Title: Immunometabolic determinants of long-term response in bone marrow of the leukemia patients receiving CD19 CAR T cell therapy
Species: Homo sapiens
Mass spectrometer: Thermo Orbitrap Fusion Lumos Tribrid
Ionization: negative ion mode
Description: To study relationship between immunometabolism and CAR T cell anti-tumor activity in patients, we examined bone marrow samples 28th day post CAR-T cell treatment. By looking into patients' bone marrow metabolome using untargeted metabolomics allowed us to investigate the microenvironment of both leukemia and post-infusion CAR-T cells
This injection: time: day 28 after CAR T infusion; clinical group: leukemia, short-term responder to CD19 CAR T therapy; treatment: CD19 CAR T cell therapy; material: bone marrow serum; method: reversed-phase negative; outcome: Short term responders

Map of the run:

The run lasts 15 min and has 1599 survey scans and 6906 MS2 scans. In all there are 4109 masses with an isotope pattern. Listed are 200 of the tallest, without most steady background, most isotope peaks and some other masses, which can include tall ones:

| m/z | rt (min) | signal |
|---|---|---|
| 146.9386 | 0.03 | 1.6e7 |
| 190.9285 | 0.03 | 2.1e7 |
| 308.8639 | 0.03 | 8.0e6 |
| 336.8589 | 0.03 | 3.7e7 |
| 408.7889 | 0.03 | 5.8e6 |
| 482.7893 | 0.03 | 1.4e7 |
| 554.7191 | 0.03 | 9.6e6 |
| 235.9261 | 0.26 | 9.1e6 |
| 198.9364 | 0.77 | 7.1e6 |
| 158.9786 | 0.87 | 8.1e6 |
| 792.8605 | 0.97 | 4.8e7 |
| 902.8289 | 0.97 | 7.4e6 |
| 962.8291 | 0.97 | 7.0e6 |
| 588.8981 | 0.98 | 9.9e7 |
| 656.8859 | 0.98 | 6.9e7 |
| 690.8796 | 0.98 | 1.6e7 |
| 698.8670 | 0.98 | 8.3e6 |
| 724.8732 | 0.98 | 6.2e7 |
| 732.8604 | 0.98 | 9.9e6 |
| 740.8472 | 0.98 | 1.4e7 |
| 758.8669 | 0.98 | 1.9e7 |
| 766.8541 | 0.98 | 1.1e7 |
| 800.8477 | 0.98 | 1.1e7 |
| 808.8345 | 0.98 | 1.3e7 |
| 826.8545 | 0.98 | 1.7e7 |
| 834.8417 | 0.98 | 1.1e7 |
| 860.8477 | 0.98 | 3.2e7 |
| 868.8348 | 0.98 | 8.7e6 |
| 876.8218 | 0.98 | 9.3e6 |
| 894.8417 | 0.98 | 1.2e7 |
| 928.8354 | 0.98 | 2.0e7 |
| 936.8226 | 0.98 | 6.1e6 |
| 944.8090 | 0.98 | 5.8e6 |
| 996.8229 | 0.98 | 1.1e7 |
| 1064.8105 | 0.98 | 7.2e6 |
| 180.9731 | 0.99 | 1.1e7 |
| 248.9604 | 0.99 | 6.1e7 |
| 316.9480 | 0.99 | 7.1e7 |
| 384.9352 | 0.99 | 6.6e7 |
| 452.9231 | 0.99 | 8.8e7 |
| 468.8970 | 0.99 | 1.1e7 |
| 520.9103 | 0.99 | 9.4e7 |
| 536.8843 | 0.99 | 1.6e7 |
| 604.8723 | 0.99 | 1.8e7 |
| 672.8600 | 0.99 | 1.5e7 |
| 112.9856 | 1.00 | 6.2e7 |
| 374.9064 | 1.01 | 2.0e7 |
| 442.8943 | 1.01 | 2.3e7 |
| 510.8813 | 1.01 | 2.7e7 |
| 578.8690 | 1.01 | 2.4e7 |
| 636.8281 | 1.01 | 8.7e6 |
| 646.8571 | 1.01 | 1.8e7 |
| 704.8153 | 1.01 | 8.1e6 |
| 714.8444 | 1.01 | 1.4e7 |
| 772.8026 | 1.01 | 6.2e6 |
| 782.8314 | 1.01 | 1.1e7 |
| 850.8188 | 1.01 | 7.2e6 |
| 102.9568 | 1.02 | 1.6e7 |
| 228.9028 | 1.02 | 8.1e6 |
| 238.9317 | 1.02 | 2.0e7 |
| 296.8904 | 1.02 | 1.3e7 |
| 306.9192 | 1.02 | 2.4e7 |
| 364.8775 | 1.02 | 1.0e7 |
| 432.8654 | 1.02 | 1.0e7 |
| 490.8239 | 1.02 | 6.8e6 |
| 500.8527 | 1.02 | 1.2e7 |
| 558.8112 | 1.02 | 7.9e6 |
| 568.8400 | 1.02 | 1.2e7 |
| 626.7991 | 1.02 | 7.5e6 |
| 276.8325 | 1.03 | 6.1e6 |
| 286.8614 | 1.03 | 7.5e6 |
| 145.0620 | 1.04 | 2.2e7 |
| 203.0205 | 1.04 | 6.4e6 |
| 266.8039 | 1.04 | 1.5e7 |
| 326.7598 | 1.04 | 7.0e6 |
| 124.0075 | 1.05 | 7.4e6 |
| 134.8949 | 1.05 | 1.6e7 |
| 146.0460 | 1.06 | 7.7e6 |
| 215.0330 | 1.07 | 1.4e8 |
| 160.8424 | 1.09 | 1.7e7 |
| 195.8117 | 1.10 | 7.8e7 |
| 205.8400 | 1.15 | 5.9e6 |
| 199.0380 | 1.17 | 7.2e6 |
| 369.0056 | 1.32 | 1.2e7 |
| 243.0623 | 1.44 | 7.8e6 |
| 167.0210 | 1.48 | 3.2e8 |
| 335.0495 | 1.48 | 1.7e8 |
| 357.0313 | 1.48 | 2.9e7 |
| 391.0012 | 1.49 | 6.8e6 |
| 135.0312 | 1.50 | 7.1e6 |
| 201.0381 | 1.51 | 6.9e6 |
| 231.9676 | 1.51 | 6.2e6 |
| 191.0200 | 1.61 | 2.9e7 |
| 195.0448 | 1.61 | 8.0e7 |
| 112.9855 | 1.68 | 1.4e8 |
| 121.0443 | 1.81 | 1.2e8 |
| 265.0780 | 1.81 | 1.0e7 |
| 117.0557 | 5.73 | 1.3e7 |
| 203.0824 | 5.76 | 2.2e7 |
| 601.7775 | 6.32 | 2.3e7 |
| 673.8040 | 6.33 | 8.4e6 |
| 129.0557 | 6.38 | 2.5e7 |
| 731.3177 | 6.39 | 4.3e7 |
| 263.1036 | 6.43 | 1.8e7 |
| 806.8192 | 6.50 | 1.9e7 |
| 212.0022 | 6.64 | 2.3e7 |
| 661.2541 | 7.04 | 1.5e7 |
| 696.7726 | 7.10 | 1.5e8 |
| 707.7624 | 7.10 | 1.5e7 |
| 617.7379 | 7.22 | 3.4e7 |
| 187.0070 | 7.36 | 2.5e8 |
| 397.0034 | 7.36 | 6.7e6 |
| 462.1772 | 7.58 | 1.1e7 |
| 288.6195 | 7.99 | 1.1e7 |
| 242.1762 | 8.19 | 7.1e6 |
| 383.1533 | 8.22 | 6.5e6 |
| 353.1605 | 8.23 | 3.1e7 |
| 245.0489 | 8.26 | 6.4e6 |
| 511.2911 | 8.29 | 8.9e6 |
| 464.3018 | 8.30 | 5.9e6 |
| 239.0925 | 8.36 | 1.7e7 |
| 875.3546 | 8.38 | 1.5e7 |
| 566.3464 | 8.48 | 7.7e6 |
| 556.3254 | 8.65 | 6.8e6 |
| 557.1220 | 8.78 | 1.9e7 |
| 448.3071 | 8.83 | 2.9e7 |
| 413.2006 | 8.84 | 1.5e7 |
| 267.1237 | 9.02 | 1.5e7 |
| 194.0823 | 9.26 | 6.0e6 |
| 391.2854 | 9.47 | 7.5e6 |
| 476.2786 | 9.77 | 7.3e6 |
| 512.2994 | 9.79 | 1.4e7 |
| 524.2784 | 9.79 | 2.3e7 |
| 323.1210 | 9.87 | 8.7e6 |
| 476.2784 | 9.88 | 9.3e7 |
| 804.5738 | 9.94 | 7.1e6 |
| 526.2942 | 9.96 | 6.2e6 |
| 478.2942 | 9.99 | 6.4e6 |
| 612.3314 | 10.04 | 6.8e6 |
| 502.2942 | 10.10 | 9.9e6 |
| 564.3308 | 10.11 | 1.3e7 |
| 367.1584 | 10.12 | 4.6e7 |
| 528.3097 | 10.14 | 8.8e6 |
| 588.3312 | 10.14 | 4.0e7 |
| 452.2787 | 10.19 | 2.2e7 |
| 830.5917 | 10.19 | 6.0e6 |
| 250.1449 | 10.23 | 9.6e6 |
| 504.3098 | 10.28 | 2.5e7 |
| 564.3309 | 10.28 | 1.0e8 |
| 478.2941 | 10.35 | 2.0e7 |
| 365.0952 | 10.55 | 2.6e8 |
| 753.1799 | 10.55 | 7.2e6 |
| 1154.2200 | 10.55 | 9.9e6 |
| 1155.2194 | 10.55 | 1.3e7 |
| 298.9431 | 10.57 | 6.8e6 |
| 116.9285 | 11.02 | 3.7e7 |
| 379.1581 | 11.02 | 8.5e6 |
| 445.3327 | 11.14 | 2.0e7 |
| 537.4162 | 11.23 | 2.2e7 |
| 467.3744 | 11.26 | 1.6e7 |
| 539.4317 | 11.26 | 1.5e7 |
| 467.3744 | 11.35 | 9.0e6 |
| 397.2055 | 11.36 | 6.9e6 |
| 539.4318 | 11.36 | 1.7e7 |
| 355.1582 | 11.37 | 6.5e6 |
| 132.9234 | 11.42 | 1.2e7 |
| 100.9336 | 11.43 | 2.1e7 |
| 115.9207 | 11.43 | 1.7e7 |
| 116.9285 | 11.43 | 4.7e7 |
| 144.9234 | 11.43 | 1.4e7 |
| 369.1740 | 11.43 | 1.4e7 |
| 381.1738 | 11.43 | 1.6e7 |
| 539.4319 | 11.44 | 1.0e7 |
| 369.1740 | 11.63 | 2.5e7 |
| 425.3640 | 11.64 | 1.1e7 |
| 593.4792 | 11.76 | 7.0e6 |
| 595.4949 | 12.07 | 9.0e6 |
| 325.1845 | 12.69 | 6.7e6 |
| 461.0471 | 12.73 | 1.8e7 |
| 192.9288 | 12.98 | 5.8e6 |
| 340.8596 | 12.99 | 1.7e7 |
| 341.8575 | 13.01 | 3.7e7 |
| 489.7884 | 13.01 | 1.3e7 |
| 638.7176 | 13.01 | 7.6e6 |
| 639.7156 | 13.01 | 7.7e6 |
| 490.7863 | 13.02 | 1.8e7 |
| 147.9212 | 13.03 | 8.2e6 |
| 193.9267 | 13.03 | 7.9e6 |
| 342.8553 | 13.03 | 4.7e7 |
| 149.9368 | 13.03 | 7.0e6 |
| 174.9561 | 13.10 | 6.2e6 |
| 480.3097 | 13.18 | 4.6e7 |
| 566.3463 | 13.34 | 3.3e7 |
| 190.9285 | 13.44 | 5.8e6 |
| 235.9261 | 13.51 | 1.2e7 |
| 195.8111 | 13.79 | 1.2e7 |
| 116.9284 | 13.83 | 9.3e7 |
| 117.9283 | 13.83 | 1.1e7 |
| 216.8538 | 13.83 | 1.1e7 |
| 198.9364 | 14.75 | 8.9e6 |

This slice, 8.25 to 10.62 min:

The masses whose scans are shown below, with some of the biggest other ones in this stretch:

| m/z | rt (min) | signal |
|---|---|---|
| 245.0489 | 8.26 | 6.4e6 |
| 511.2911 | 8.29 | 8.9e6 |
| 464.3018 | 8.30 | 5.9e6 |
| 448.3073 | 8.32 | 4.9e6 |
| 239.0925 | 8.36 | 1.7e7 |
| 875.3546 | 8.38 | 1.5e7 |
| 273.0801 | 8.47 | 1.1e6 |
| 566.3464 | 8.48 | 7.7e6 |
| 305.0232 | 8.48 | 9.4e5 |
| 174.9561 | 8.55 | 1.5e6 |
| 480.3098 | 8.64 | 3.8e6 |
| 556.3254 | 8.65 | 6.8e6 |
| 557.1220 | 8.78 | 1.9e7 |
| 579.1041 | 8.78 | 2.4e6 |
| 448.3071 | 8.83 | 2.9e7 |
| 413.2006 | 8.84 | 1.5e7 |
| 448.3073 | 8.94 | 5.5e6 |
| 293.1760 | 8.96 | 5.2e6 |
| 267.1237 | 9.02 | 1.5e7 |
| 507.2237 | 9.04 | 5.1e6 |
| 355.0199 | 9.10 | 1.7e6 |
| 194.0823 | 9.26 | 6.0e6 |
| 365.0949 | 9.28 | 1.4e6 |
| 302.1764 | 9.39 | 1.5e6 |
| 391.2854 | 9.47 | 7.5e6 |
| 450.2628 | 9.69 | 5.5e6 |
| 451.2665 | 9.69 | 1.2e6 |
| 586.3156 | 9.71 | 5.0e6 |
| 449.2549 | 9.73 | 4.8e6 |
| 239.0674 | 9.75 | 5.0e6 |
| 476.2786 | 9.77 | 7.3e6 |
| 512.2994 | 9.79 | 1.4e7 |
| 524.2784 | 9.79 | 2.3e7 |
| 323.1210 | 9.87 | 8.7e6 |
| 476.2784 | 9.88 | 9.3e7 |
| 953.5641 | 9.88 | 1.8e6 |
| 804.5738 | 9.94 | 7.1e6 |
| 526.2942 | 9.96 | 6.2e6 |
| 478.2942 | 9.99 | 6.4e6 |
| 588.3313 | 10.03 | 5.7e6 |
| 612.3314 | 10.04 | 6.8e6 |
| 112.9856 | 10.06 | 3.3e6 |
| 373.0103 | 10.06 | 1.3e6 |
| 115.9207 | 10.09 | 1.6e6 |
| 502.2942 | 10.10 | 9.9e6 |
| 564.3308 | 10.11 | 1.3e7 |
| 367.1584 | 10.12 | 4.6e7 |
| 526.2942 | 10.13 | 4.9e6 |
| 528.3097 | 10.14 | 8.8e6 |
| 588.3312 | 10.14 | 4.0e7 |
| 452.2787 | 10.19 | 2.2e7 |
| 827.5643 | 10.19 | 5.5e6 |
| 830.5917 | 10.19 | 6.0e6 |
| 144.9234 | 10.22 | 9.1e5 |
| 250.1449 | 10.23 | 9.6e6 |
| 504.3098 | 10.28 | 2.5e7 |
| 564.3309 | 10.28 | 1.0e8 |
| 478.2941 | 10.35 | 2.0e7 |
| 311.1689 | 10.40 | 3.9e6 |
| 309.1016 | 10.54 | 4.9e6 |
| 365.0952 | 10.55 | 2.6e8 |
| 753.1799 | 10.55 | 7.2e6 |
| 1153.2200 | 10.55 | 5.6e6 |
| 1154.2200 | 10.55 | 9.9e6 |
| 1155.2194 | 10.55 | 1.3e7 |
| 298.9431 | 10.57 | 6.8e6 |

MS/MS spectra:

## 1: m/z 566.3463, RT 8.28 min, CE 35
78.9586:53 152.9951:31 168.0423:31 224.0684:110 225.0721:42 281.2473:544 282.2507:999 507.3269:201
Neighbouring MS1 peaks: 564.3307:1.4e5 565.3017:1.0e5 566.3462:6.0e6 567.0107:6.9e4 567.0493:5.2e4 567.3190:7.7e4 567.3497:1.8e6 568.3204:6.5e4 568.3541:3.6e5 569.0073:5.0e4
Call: Composition C27H53NO9P-; not identified further.

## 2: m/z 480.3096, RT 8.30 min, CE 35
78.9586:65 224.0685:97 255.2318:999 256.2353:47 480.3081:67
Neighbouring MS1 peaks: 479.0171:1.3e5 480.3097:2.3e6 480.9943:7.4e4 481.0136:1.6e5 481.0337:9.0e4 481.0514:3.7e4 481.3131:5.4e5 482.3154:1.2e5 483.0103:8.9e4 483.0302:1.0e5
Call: Likely formula C23H48NO7P ([M-H]-, ion C23H47NO7P-). Class: Glycerophospholipids.
Peak formulas, by exact mass: m/z 78.9586 O3P-; m/z 224.0685 C7H15NO5P-; m/z 255.2318 C16H31O2-; m/z 480.3081 C23H47NO7P- (precursor)

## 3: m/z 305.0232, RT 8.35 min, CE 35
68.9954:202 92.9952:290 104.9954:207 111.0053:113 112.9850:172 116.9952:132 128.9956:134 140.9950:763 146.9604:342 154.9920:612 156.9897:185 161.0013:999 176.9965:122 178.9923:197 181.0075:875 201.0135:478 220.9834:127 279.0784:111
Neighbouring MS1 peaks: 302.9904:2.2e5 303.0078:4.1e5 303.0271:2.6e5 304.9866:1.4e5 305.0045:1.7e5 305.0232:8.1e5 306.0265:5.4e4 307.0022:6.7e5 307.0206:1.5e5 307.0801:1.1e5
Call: Reads as salt cluster ion (C8H12O8Na3-). This scan alone may not settle the call.

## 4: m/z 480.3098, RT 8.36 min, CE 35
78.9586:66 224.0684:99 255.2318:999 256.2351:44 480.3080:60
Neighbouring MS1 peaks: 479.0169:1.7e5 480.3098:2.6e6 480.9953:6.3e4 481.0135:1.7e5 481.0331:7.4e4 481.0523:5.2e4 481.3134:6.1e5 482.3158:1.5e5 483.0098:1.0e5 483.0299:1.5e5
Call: Likely formula C23H48NO7P ([M-H]-, ion C23H47NO7P-). Class: Glycerophospholipids.
Peak formulas, by exact mass: m/z 78.9586 O3P-; m/z 224.0684 C7H15NO5P-; m/z 255.2318 C16H31O2-; m/z 480.3080 C23H47NO7P- (precursor)

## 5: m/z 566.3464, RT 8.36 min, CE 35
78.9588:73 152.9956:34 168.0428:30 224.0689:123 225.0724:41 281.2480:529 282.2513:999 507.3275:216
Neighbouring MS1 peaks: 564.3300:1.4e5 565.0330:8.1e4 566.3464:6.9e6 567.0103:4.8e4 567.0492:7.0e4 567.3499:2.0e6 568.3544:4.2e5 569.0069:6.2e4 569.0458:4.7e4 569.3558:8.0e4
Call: Composition C27H53NO9P-; not identified further. Some main peaks are unassigned, so the spectrum may be mixed.

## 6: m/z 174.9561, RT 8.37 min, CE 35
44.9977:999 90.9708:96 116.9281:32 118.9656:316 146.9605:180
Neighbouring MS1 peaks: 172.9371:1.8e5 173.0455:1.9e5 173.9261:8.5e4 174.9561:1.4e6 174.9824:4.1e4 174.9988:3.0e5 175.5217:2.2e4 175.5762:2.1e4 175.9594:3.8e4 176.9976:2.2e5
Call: Reads as inorganic or metal-containing ion.

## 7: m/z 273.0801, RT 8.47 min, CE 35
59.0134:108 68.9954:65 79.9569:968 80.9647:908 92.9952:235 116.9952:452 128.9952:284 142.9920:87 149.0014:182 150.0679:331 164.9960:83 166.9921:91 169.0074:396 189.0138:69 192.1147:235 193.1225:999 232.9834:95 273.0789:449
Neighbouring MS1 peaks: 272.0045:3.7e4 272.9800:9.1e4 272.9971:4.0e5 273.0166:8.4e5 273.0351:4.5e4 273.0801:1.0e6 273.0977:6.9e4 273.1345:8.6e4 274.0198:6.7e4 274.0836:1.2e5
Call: Losses from the precursor: SO3 to 193.1225. Candidate ion formulas, none certain: C12H17O5S-, score 0.76. If right, neutral C12H18O5S, [M-H]-. Assuming C12H17O5S-: assigned product ions: 193.1225 C12H17O2-, 80.9647 HO3S-, 59.0134 C2H3O2-. The spectrum may be mixed.

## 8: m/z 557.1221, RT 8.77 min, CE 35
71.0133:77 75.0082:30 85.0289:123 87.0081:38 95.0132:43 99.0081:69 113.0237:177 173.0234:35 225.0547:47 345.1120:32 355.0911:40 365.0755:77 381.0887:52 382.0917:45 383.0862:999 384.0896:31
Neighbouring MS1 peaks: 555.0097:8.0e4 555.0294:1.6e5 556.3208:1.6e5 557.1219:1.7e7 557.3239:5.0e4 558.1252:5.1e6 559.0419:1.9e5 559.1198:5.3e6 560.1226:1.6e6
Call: Composition C28H26ClO10-; not identified further. This scan alone may not settle the call.

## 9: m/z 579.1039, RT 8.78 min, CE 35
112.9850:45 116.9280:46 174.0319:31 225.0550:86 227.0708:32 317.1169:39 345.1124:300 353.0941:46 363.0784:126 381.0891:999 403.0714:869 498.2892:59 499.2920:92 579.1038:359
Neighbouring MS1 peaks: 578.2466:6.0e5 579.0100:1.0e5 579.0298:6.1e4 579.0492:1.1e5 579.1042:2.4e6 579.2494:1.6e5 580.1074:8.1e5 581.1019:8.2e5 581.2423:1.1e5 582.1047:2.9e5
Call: Likely formula C28H27ClO10 ([M+Na-2H]-, ion C28H25ClNaO10-). This ion alone may not settle the call.
Peak formulas, by exact mass: m/z 112.9850 C2H2NaO4-; m/z 225.0550 C14H9O3-; m/z 345.1124 C22H17O4-; m/z 353.0941 C21H18ClO3-; m/z 363.0784 C22H16ClO3-; m/z 403.0714 C24H16ClO4-; m/z 579.1038 C28H25ClNaO10- (precursor)

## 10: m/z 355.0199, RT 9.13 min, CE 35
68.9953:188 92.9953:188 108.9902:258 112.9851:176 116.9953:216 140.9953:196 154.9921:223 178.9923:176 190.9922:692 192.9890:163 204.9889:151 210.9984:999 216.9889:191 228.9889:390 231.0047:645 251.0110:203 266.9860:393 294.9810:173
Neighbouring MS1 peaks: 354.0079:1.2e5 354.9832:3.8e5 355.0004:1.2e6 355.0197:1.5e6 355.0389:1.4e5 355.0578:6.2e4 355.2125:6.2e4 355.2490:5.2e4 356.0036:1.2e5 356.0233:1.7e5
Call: No confident match or formula. The spectrum may be mixed.

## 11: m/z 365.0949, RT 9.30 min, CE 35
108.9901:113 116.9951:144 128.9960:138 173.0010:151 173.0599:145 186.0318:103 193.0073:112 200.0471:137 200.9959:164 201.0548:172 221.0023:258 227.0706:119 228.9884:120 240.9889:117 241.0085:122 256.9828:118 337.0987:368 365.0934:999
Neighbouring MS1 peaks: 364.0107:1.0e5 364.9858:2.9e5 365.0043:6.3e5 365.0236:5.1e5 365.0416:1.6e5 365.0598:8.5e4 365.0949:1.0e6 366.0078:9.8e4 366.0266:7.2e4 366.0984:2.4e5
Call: [M-H]- of C22H19ClO3; a weak lead is Atovaquone, O=C1C(=O)c2ccccc2C(O)=C1C1CCC(c2ccc(Cl)cc2)CC1 or something close to it. The spectrum may be mixed.

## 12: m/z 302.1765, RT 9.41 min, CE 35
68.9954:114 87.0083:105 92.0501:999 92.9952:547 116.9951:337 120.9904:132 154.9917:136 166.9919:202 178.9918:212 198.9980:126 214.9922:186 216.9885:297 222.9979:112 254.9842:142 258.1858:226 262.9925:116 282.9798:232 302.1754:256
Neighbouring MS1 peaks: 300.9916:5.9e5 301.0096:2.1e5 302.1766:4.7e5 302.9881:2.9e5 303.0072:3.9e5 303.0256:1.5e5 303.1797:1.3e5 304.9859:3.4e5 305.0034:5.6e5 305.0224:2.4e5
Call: Tentative composition C18H24NO3-. Some main peaks are unassigned, so the spectrum may be mixed.

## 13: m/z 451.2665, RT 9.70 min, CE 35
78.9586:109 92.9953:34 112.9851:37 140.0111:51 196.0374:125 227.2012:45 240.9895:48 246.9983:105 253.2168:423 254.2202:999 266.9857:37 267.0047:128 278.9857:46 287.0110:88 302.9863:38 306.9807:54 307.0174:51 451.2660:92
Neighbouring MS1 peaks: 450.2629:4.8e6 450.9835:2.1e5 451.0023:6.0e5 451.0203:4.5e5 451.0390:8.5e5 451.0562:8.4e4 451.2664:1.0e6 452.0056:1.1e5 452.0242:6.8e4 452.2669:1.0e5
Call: Composition C21H41NO7P-; not identified further. What was isolated is the M+1 isotope of that ion. The spectrum may be mixed.

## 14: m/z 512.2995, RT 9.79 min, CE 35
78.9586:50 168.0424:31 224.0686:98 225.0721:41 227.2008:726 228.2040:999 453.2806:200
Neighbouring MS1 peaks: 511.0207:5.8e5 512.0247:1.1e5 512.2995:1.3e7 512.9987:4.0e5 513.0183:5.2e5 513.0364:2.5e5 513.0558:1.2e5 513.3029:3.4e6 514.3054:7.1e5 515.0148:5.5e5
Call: Composition C23H47NO9P-; not identified further. Some main peaks are unassigned, so the spectrum may be mixed.

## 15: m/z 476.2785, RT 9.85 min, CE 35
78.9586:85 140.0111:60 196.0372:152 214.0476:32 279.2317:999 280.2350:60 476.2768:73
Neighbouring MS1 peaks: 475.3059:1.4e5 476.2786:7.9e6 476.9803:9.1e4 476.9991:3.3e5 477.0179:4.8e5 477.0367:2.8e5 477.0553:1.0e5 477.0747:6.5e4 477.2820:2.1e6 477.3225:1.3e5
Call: LPE 18:2, C23H44NO7P, [M-H]-; lysophosphatidylethanolamine by its class-specific fragments.
Peak formulas, by exact mass: m/z 78.9586 O3P-; m/z 140.0111 C2H7NO4P-; m/z 196.0372 C5H11NO5P-; m/z 279.2317 C18H31O2-; m/z 476.2768 C23H43NO7P- (precursor)

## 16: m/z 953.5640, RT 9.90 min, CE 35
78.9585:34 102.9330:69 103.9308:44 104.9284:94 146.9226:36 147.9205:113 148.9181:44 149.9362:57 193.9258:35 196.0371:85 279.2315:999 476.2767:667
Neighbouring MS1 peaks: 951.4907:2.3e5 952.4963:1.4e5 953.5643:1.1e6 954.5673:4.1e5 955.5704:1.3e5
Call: Comes out with scan 15, and together they fit one molecule, C23H44NO7P, as [M-H]- there and [2M-H]- here. The ion is then C46H87N2O14P2-.
Peak formulas, by exact mass: m/z 196.0371 C5H11NO5P-; m/z 279.2315 C18H31O2-

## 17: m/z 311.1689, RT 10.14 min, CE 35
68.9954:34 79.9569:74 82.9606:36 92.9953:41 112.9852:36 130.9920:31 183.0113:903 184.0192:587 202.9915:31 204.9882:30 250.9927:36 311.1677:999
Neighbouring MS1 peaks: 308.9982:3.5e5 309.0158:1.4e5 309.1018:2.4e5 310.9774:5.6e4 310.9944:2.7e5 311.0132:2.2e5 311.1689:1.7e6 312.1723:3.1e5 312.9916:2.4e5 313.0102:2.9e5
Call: Likely formula C17H28O3S ([M-H]-, ion C17H27O3S-). Class: Benzene and substituted derivatives.
Candidates for C17H28O3S [M-H]-, with the chance of each: 4-undecan-2-ylbenzenesulfonic acid, CCCCCCCCCC(C)c1ccc(S(=O)(=O)O)cc1, p=19%; not listed, p=81%
Peak formulas, by exact mass: m/z 183.0113 C8H7O3S-; m/z 184.0192 C8H8O3S-•; m/z 311.1677 C17H27O3S- (precursor)

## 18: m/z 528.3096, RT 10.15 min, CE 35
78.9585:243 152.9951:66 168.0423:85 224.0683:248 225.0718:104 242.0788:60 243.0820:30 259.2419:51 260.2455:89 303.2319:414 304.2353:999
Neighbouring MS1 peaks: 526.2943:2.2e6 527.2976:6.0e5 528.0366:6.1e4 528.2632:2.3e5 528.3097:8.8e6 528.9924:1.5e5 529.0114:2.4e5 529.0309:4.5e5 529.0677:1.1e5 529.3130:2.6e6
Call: Composition C27H47NO7P-; not identified further.

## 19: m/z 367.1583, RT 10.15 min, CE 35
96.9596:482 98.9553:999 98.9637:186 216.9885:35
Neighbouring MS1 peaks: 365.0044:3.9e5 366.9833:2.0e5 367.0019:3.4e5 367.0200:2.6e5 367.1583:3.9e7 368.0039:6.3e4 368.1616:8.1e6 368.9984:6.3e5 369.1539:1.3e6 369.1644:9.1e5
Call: Tentative composition C19H27O5S-. This scan alone may not settle the call. Some main peaks are unassigned, so the spectrum may be mixed.

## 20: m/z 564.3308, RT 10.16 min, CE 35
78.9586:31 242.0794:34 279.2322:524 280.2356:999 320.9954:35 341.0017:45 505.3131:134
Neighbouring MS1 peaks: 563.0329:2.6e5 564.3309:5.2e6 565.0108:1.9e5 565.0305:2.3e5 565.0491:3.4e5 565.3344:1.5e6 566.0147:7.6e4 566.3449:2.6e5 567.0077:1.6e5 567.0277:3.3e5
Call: Composition C27H51NO9P-; not identified further. Some main peaks are unassigned, so the spectrum may be mixed.

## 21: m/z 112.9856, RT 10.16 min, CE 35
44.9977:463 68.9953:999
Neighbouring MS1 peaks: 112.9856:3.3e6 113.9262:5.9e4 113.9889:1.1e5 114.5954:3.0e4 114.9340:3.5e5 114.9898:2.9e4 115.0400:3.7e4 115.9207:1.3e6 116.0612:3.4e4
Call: Likely Trifluoroacetic acid, O=C(O)C(F)(F)F (C2HF3O2, [M-H]-). Class: Carboxylic acids and derivatives.
Candidates for C2HF3O2 [M-H]-, with the chance of each: Trifluoroacetic acid, O=C(O)C(F)(F)F, p=81%; not listed, p=19%
Peak formulas, by exact mass: m/z 68.9953 CF3-

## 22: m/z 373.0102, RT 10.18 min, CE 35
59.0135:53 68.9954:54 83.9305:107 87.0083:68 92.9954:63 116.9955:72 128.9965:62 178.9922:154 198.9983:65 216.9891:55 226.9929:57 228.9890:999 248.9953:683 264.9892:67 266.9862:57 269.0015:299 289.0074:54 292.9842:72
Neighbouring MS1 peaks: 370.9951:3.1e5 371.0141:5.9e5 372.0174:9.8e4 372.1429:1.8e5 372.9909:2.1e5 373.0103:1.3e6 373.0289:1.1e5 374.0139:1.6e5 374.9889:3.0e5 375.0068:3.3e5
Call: Candidate ion formulas, none certain: C16H9ClF3O5-, score 0.19.

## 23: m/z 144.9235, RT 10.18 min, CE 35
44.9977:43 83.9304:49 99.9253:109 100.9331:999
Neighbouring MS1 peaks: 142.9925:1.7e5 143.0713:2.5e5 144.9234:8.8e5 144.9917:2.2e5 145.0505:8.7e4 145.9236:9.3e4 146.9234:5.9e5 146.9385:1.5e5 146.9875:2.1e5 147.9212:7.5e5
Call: Reads as inorganic or metal-containing ion.

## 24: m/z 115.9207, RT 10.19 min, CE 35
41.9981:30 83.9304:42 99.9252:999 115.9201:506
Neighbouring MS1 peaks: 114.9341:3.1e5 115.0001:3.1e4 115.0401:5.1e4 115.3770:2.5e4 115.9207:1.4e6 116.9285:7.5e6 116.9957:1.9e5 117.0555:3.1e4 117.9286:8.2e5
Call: Reads as inorganic or metal-containing ion. This scan alone may not settle the call.

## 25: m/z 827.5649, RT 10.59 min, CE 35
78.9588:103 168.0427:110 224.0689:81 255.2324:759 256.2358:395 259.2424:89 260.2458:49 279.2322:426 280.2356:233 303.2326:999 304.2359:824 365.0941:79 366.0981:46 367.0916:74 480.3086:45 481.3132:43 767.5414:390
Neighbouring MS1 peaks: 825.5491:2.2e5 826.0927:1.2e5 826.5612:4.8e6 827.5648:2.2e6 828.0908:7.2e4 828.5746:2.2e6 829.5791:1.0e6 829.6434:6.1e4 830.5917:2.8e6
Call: Likely the lipid PC 36:4 (C44H80NO8P, [M+HCOO]-). What was isolated is the M+1 isotope of that ion.

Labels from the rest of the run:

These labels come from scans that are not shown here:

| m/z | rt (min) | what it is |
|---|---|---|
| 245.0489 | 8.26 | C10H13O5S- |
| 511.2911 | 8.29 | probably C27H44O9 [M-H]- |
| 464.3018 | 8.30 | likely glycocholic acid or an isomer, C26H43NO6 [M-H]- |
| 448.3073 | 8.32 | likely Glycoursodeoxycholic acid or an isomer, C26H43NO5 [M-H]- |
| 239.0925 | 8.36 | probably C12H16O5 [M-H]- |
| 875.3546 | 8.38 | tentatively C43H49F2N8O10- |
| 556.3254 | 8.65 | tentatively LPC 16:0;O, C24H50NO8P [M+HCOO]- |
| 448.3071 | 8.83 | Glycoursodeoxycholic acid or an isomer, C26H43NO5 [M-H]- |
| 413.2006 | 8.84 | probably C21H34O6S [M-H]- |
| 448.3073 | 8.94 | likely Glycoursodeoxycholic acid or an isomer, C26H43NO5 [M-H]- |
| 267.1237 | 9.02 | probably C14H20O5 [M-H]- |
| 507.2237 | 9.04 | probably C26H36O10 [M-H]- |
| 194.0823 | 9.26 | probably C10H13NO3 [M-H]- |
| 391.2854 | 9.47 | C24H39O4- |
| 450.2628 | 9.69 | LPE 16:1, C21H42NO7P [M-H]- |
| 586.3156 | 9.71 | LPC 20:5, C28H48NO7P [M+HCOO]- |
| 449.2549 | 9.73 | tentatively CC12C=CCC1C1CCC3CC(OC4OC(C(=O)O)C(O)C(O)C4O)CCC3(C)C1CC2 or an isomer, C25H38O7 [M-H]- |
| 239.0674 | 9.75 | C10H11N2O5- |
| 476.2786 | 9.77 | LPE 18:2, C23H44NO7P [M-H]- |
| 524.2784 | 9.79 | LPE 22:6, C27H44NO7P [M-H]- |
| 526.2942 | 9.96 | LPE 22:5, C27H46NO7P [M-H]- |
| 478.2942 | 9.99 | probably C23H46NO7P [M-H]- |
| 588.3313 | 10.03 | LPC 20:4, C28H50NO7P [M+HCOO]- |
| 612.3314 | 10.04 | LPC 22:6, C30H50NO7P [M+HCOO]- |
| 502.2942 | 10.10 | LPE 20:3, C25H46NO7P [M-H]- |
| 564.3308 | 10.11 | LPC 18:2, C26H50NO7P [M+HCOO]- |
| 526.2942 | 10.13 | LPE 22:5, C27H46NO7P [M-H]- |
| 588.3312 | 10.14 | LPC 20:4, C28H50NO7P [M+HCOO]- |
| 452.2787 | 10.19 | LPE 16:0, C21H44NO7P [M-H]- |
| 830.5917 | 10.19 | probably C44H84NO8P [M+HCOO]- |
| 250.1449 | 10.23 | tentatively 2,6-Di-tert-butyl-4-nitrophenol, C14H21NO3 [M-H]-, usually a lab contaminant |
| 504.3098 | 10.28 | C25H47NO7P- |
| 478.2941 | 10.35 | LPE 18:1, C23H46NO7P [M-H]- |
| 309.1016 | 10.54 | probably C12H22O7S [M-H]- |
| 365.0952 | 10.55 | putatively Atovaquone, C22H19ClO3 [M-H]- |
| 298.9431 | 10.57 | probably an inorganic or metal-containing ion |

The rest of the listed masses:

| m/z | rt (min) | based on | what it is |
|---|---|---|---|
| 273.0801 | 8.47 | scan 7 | unassigned |
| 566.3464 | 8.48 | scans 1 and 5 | probably C27H53NO9P- |
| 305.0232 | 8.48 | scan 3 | probably a salt cluster ion |
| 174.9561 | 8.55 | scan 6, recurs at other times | probably an inorganic or metal-containing ion (perhaps background, or a peak's tail) |
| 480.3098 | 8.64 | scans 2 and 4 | probably C23H48NO7P [M-H]- |
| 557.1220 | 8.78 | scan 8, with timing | probably [M-H]- of the molecule that gives 579.1041 (C28H27ClO10) |
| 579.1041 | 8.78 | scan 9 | probably C28H27ClO10 [M+Na-2H]- |
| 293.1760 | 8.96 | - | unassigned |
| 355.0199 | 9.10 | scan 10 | unassigned |
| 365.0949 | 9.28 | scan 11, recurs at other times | tentatively Atovaquone or an isomer, C22H19ClO3 [M-H]- (the spectrum may be mixed) (perhaps background, or a peak's tail) |
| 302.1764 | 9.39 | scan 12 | tentatively C18H24NO3- (the spectrum may be mixed) |
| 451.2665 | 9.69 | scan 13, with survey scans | probably an isotope peak of 450.2628 |
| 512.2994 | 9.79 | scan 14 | probably C23H47NO9P- (the spectrum may be mixed) |
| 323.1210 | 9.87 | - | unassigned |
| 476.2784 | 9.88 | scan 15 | LPE 18:2, C23H44NO7P [M-H]- |
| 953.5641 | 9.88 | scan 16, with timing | probably [2M-H]- of the molecule that gives 476.2784 (LPE 18:2) |
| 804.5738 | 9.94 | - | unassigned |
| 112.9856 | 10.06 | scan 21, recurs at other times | likely Trifluoroacetic acid, C2HF3O2 [M-H]-, usually a lab contaminant (perhaps background, or a peak's tail) |
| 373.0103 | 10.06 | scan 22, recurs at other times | unassigned (perhaps background, or a peak's tail) |
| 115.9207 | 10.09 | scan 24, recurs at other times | probably an inorganic or metal-containing ion (perhaps background, or a peak's tail) |
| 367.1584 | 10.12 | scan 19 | tentatively C19H27O5S- (the spectrum may be mixed) |
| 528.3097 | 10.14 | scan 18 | probably C27H47NO7P- |
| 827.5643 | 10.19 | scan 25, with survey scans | probably an isotope peak of 826.5609 |
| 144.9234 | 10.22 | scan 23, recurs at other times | probably an inorganic or metal-containing ion (perhaps background, or a peak's tail) |
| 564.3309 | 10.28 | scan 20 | probably C27H51NO9P- (the spectrum may be mixed) |
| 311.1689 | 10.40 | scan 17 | probably C17H28O3S [M-H]- |
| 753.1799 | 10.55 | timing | probably [2M+Na-2H]- of the molecule that gives 365.0952 (putatively Atovaquone) |
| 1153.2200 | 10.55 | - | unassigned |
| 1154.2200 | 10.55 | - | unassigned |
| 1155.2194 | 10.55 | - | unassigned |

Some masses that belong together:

- At 8.78 min, 2 masses probably come from one molecule, C28H27ClO10: 579.1041 [M+Na-2H]- and 557.1220 [M-H]-.
- At 9.88 min, 2 masses probably come from one molecule, LPE 18:2 (C23H44NO7P): 476.2784 [M-H]- and 953.5641 [2M-H]-.
- At 10.55 min, 2 masses probably come from one molecule, putatively Atovaquone (C22H19ClO3): 365.0952 [M-H]- and 753.1799 [2M+Na-2H]-.